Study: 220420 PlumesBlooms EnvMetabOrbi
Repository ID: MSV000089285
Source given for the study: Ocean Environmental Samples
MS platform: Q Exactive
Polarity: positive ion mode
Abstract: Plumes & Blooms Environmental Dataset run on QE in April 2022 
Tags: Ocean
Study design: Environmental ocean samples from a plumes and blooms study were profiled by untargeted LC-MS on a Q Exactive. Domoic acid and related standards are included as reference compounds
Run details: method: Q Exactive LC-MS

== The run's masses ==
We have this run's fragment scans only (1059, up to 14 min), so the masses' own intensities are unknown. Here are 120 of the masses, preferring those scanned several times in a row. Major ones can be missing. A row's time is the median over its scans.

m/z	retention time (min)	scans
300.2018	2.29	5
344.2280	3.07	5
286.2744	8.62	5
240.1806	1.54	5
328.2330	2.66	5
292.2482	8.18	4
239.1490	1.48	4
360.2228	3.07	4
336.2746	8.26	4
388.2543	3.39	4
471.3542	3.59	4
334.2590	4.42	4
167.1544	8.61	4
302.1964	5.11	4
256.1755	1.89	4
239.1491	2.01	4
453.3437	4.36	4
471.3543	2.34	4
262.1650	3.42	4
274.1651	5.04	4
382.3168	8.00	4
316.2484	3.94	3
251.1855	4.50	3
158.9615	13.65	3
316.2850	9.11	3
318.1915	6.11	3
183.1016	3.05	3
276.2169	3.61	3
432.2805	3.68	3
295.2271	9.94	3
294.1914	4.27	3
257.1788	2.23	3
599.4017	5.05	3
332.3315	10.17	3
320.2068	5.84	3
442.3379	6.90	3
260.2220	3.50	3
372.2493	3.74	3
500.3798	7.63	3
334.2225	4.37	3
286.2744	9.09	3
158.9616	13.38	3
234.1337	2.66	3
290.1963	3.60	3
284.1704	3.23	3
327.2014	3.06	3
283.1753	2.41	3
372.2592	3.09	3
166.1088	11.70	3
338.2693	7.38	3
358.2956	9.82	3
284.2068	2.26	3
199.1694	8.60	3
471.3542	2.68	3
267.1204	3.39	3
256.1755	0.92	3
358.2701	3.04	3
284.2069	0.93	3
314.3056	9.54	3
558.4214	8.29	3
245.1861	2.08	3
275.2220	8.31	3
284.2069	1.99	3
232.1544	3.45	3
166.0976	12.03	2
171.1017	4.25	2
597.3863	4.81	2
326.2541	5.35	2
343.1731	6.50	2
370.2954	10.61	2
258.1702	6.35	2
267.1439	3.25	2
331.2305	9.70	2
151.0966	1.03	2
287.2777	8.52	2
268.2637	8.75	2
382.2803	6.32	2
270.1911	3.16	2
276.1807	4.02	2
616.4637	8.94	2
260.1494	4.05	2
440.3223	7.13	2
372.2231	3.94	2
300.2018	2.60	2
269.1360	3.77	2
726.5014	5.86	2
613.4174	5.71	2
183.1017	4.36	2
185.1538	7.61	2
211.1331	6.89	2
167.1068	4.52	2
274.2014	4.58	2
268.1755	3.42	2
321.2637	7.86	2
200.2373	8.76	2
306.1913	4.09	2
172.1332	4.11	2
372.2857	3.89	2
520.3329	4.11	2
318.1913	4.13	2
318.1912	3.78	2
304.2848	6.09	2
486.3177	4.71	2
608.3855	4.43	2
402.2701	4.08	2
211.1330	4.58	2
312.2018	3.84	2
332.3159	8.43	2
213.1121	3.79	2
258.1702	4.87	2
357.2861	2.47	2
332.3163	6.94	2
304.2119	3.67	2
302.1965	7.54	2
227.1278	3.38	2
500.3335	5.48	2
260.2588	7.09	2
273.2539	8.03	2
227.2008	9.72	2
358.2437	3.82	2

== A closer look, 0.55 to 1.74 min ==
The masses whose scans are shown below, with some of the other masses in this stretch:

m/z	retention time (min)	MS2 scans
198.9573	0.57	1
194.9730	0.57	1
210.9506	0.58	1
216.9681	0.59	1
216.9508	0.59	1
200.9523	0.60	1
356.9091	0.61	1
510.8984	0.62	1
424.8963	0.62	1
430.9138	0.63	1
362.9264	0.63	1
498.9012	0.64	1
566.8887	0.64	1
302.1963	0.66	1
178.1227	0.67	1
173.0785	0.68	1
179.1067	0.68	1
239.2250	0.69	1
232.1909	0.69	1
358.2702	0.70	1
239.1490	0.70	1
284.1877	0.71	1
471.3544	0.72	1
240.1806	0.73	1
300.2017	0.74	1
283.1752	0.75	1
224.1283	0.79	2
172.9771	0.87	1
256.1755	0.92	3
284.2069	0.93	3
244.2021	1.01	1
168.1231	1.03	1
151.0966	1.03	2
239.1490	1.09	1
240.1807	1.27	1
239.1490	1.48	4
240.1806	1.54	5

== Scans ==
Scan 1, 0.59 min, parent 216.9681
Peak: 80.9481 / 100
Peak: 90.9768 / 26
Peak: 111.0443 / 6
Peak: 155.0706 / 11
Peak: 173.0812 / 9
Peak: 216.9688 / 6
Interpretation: No confident formula. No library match.

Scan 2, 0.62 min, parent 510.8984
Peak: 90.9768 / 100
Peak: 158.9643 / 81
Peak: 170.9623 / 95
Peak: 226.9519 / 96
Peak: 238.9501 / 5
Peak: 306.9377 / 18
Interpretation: Reads as inorganic or metal-containing ion.

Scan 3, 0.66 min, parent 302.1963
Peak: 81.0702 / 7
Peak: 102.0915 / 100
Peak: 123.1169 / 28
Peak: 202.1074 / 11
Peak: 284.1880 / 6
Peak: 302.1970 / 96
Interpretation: Tentatively CC1(C)CC(OC(=O)CCC(=O)O)CC(C)(C)N1CCO or a related isomer (C15H27NO5, [M+H]+).
Peaks:
  81.0702 = C6H9+
  102.0915 = C5H12NO+
  123.1169 = C9H15+
  202.1074 = C9H16NO4+
  302.1970 = precursor

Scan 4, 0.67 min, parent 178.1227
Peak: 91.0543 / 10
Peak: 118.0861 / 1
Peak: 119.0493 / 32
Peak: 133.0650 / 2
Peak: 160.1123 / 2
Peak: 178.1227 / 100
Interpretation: Ion formula C11H16NO+; adduct and structure open.
Peaks:
  91.0543 = C7H7+
  119.0493 = C8H7O+
  133.0650 = C9H9O+
  160.1123 = C11H14N+
  178.1227 = precursor
Possible structures for C11H16NO [M]+ (probability):
  [(E)-2-(4-hydroxyphenyl)ethenyl]-trimethylazanium, C[N+](C)(C)C=Cc1ccc(O)cc1: 0.12
  trimethyl(phenacyl)azanium, C[N+](C)(C)CC(=O)c1ccccc1: 0.10
  trimethyl-(4-methylbenzoyl)azanium, Cc1ccc(C(=O)[N+](C)(C)C)cc1: 0.06
  (2-formylphenyl)methyl-trimethylazanium, C[N+](C)(C)Cc1ccccc1C=O: 0.05
  something else: 0.67

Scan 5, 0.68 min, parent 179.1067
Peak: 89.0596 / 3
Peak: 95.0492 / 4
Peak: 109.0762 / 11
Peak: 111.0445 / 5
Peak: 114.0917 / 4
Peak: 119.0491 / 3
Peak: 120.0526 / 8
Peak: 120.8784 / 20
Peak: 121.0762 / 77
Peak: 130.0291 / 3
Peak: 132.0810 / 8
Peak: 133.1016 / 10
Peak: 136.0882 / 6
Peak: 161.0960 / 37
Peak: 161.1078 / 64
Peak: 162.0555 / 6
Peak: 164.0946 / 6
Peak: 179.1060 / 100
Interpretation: C11H15O2+; most likely C11H14O2 as [M+H]+. No structure assigned.

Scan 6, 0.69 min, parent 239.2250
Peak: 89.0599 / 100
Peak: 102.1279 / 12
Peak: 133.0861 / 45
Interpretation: Fragments with one fitting formula: 102.1279 C6H16N+. No confident formula. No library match.

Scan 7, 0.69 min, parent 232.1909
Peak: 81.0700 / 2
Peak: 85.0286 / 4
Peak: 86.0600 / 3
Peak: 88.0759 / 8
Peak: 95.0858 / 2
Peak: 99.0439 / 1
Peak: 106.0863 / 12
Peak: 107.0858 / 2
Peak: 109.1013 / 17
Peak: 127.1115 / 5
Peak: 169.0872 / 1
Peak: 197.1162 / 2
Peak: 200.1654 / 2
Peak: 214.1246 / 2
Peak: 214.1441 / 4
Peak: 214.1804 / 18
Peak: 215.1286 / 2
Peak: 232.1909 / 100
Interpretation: Ion formula C12H26NO3+; adduct and structure open.
Peaks:
  81.0700 = C6H9+
  85.0286 = C4H5O2+
  86.0600 = C4H8NO+
  88.0759 = C4H10NO+
  95.0858 = C7H11+
  99.0439 = C5H7O2+
  106.0863 = C4H12NO2+
  107.0858 = C8H11+
  109.1013 = C8H13+
  127.1115 = C8H15O+
  200.1654 = C11H22NO2+
  214.1804 = C12H24NO2+
  232.1909 = precursor

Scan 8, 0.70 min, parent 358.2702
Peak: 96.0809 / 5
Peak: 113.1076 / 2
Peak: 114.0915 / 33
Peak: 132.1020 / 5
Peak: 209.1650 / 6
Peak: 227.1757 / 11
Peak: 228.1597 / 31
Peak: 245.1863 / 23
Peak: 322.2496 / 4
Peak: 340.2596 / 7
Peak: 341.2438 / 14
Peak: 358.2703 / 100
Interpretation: Ion formula C18H36N3O4+; adduct and structure open.
Peaks:
  96.0809 = C6H10N+
  113.1076 = C6H13N2+
  114.0915 = C6H12NO+
  132.1020 = C6H14NO2+
  209.1650 = C12H21N2O+
  227.1757 = C12H23N2O2+
  228.1597 = C12H22NO3+
  245.1863 = C12H25N2O3+
  322.2496 = C18H32N3O2+
  340.2596 = C18H34N3O3+
  341.2438 = C18H33N2O4+
  358.2703 = precursor

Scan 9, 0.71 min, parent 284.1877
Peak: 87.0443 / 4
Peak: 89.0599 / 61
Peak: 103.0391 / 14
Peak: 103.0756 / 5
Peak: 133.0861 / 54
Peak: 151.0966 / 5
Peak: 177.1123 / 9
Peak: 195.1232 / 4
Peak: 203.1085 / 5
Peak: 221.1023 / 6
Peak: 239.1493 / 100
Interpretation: Fragments with one fitting formula: 151.0966 C6H15O4+, 133.0861 C6H13O3+, 103.0756 C5H11O2+, 103.0391 C4H7O3+, 89.0599 C4H9O2+. Commonly read as 133.0861 (polyethylene glycol unit), 89.0599 (polyethylene glycol unit), though other structures fit. No confident formula. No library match.

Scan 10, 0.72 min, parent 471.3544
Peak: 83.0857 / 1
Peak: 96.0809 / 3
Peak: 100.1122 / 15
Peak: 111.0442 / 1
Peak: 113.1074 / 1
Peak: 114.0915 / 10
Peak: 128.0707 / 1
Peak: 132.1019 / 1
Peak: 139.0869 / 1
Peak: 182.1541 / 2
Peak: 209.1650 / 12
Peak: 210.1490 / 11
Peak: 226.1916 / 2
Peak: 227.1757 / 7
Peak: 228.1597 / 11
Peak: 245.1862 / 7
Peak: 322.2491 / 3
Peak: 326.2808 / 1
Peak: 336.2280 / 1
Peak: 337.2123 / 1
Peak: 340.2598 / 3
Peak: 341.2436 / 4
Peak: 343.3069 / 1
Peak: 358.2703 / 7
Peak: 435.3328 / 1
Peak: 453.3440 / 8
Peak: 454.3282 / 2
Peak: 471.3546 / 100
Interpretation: C24H47N4O5+; most likely C24H46N4O5 as [M+H]+. No structure assigned. Class: Fatty Acyls.
Peaks:
  83.0857 = C6H11+
  96.0809 = C6H10N+
  100.1122 = C6H14N+
  111.0442 = C6H7O2+
  113.1074 = C6H13N2+
  114.0915 = C6H12NO+
  128.0707 = C6H10NO2+
  132.1019 = C6H14NO2+
  139.0869 = C7H11N2O+
  182.1541 = C11H20NO+
  209.1650 = C12H21N2O+
  210.1490 = C12H20NO2+
  226.1916 = C12H24N3O+
  227.1757 = C12H23N2O2+
  228.1597 = C12H22NO3+
  245.1862 = C12H25N2O3+
  322.2491 = C18H32N3O2+
  326.2808 = C18H36N3O2+
  340.2598 = C18H34N3O3+
  341.2436 = C18H33N2O4+
  343.3069 = C18H39N4O2+
  358.2703 = C18H36N3O4+
  435.3328 = C24H43N4O3+
  453.3440 = C24H45N4O4+
  454.3282 = C24H44N3O5+
  471.3546 = precursor

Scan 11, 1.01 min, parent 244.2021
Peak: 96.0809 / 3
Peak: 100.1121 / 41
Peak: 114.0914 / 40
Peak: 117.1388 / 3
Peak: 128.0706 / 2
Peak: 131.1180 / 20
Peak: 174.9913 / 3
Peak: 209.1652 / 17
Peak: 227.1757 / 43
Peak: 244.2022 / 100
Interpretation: Ion formula C12H26N3O2+; adduct and structure open.
Peaks:
  96.0809 = C6H10N+
  100.1121 = C6H14N+
  114.0914 = C6H12NO+
  117.1388 = C6H17N2+
  128.0706 = C6H10NO2+
  131.1180 = C6H15N2O+
  209.1652 = C12H21N2O+
  227.1757 = C12H23N2O2+
  244.2022 = precursor

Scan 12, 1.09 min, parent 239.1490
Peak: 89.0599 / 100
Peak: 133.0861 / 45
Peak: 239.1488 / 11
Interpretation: Likely pentaethylene glycol, OCCOCCOCCOCCOCCO (C10H22O6, [M+H]+). Class: Organooxygen compounds.
Peaks:
  89.0599 = C4H9O2+ (*CCOCCO)
  133.0861 = C6H13O3+ (*CCOCCOCCO)
  239.1488 = precursor
Possible structures for C10H22O6 [M+H]+ (probability):
  pentaethylene glycol, OCCOCCOCCOCCOCCO: 0.90
  something else: 0.10

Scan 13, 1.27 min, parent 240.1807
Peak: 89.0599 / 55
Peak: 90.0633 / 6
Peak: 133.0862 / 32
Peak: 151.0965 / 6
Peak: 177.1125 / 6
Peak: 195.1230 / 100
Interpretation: Likely 3,6,9,12-Tetraoxatetradecan-1-ol, CCOCCOCCOCCOCCO (C10H22O5, [M+NH4]+). Class: Organooxygen compounds.
Peaks:
  89.0599 = C4H9O2+
  151.0965 = C6H15O4+ (*OCCOCCOCCO)
  177.1125 = C8H17O4+
  195.1230 = C8H19O5+
Possible structures for C10H22O5 [M+NH4]+ (probability):
  3,6,9,12-Tetraoxatetradecan-1-ol, CCOCCOCCOCCOCCO: 0.73
  something else: 0.27

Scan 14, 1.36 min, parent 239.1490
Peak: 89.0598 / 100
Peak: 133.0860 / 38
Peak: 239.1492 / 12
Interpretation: Likely pentaethylene glycol, OCCOCCOCCOCCOCCO (C10H22O6, [M+H]+). Class: Organooxygen compounds.
Peaks:
  89.0598 = C4H9O2+ (*CCOCCO)
  133.0860 = C6H13O3+ (*CCOCCOCCO)
  239.1492 = precursor
Possible structures for C10H22O6 [M+H]+ (probability):
  pentaethylene glycol, OCCOCCOCCOCCOCCO: 0.88
  something else: 0.12

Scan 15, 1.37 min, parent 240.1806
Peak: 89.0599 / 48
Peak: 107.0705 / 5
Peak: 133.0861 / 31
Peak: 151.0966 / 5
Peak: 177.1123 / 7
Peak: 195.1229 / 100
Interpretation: Likely 3,6,9,12-Tetraoxatetradecan-1-ol, CCOCCOCCOCCOCCO (C10H22O5, [M+NH4]+). Class: Organooxygen compounds.
Peaks:
  89.0599 = C4H9O2+
  107.0705 = C4H11O3+ (*OCCOCCO)
  151.0966 = C6H15O4+ (*OCCOCCOCCO)
  177.1123 = C8H17O4+
  195.1229 = C8H19O5+
Possible structures for C10H22O5 [M+NH4]+ (probability):
  3,6,9,12-Tetraoxatetradecan-1-ol, CCOCCOCCOCCOCCO: 0.73
  something else: 0.27

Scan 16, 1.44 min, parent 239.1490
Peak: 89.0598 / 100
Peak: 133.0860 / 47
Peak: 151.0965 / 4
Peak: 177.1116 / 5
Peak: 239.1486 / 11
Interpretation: Likely pentaethylene glycol, OCCOCCOCCOCCOCCO (C10H22O6, [M+H]+). Class: Organooxygen compounds.
Peaks:
  89.0598 = C4H9O2+ (*CCOCCO)
  133.0860 = C6H13O3+ (*CCOCCOCCO)
  151.0965 = C6H15O4+ (*OCCOCCOCCO)
  177.1116 = C8H17O4+ (*CCOCCOCCOCCO)
  239.1486 = precursor
Possible structures for C10H22O6 [M+H]+ (probability):
  pentaethylene glycol, OCCOCCOCCOCCOCCO: 0.89
  something else: 0.11

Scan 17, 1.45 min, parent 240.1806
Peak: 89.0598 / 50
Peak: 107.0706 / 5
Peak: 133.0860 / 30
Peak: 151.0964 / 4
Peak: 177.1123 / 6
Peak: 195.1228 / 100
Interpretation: Likely 3,6,9,12-Tetraoxatetradecan-1-ol, CCOCCOCCOCCOCCO (C10H22O5, [M+NH4]+). Class: Organooxygen compounds.
Peaks:
  89.0598 = C4H9O2+
  107.0706 = C4H11O3+ (*OCCOCCO)
  151.0964 = C6H15O4+ (*OCCOCCOCCO)
  177.1123 = C8H17O4+
  195.1228 = C8H19O5+
Possible structures for C10H22O5 [M+NH4]+ (probability):
  3,6,9,12-Tetraoxatetradecan-1-ol, CCOCCOCCOCCOCCO: 0.73
  something else: 0.27

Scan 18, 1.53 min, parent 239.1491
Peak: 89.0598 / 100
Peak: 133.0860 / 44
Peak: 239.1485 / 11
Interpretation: Likely pentaethylene glycol, OCCOCCOCCOCCOCCO (C10H22O6, [M+H]+). Class: Organooxygen compounds.
Peaks:
  89.0598 = C4H9O2+ (*CCOCCO)
  133.0860 = C6H13O3+ (*CCOCCOCCO)
  239.1485 = precursor
Possible structures for C10H22O6 [M+H]+ (probability):
  pentaethylene glycol, OCCOCCOCCOCCOCCO: 0.89
  something else: 0.11

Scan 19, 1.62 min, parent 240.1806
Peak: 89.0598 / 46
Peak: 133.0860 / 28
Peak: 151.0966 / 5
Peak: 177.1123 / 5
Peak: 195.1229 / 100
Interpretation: Likely 3,6,9,12-Tetraoxatetradecan-1-ol, CCOCCOCCOCCOCCO (C10H22O5, [M+NH4]+). Class: Organooxygen compounds.
Peaks:
  89.0598 = C4H9O2+
  151.0966 = C6H15O4+ (*OCCOCCOCCO)
  177.1123 = C8H17O4+
  195.1229 = C8H19O5+
Possible structures for C10H22O5 [M+NH4]+ (probability):
  3,6,9,12-Tetraoxatetradecan-1-ol, CCOCCOCCOCCOCCO: 0.73
  something else: 0.27

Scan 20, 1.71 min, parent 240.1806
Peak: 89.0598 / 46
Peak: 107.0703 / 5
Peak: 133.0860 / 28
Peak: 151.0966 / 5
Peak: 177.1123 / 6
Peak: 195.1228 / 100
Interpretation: Likely 3,6,9,12-Tetraoxatetradecan-1-ol, CCOCCOCCOCCOCCO (C10H22O5, [M+NH4]+). Class: Organooxygen compounds.
Peaks:
  89.0598 = C4H9O2+
  107.0703 = C4H11O3+ (*OCCOCCO)
  151.0966 = C6H15O4+ (*OCCOCCOCCO)
  177.1123 = C8H17O4+
  195.1228 = C8H19O5+
Possible structures for C10H22O5 [M+NH4]+ (probability):
  3,6,9,12-Tetraoxatetradecan-1-ol, CCOCCOCCOCCOCCO: 0.73
  something else: 0.27

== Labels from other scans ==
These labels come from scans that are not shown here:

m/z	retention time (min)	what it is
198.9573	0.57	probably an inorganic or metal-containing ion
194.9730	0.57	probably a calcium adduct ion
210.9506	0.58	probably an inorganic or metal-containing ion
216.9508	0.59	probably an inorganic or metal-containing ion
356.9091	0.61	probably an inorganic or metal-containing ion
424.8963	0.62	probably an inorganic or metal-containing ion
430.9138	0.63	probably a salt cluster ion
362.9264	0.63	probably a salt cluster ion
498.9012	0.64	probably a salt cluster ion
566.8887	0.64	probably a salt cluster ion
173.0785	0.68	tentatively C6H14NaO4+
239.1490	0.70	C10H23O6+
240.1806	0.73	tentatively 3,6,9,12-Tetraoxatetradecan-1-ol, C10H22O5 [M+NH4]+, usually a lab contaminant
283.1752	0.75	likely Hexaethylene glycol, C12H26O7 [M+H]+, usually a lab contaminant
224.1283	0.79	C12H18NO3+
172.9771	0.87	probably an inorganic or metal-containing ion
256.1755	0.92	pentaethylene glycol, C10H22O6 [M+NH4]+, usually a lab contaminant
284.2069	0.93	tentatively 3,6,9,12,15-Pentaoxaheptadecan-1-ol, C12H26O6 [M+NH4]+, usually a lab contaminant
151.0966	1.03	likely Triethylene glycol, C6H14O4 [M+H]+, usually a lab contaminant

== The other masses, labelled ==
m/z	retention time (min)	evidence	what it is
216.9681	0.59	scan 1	not assigned
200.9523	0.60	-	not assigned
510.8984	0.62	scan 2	probably an inorganic or metal-containing ion
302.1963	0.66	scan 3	tentatively CC1(C)CC(OC(=O)CCC(=O)O)CC(C)(C)N1CCO or an isomer, C15H27NO5 [M+H]+, usually a lab contaminant
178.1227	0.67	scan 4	C11H16NO+
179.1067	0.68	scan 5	probably C11H14O2 [M+H]+
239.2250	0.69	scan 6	not assigned
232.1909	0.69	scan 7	C12H26NO3+
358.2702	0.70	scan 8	C18H36N3O4+
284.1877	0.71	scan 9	not assigned
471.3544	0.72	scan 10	probably C24H46N4O5 [M+H]+
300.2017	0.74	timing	probably [M+NH4]+ of the molecule that gives 283.1752 (likely Hexaethylene glycol), usually a lab contaminant
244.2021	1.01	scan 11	C12H26N3O2+
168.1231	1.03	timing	probably [M+NH4]+ of the molecule that gives 151.0966 (likely Triethylene glycol), usually a lab contaminant
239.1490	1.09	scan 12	likely pentaethylene glycol, C10H22O6 [M+H]+, usually a lab contaminant
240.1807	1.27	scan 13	likely 3,6,9,12-Tetraoxatetradecan-1-ol, C10H22O5 [M+NH4]+, usually a lab contaminant
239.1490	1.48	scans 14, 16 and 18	likely pentaethylene glycol, C10H22O6 [M+H]+, usually a lab contaminant
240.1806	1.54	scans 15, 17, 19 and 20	likely 3,6,9,12-Tetraoxatetradecan-1-ol, C10H22O5 [M+NH4]+, usually a lab contaminant

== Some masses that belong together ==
- At 0.75 min, 2 masses probably come from one molecule, likely Hexaethylene glycol (C12H26O7), usually a lab contaminant: 283.1752 [M+H]+ and 300.2017 [M+NH4]+.
- At 1.03 min, 2 masses probably come from one molecule, likely Triethylene glycol (C6H14O4), usually a lab contaminant: 151.0966 [M+H]+ and 168.1231 [M+NH4]+.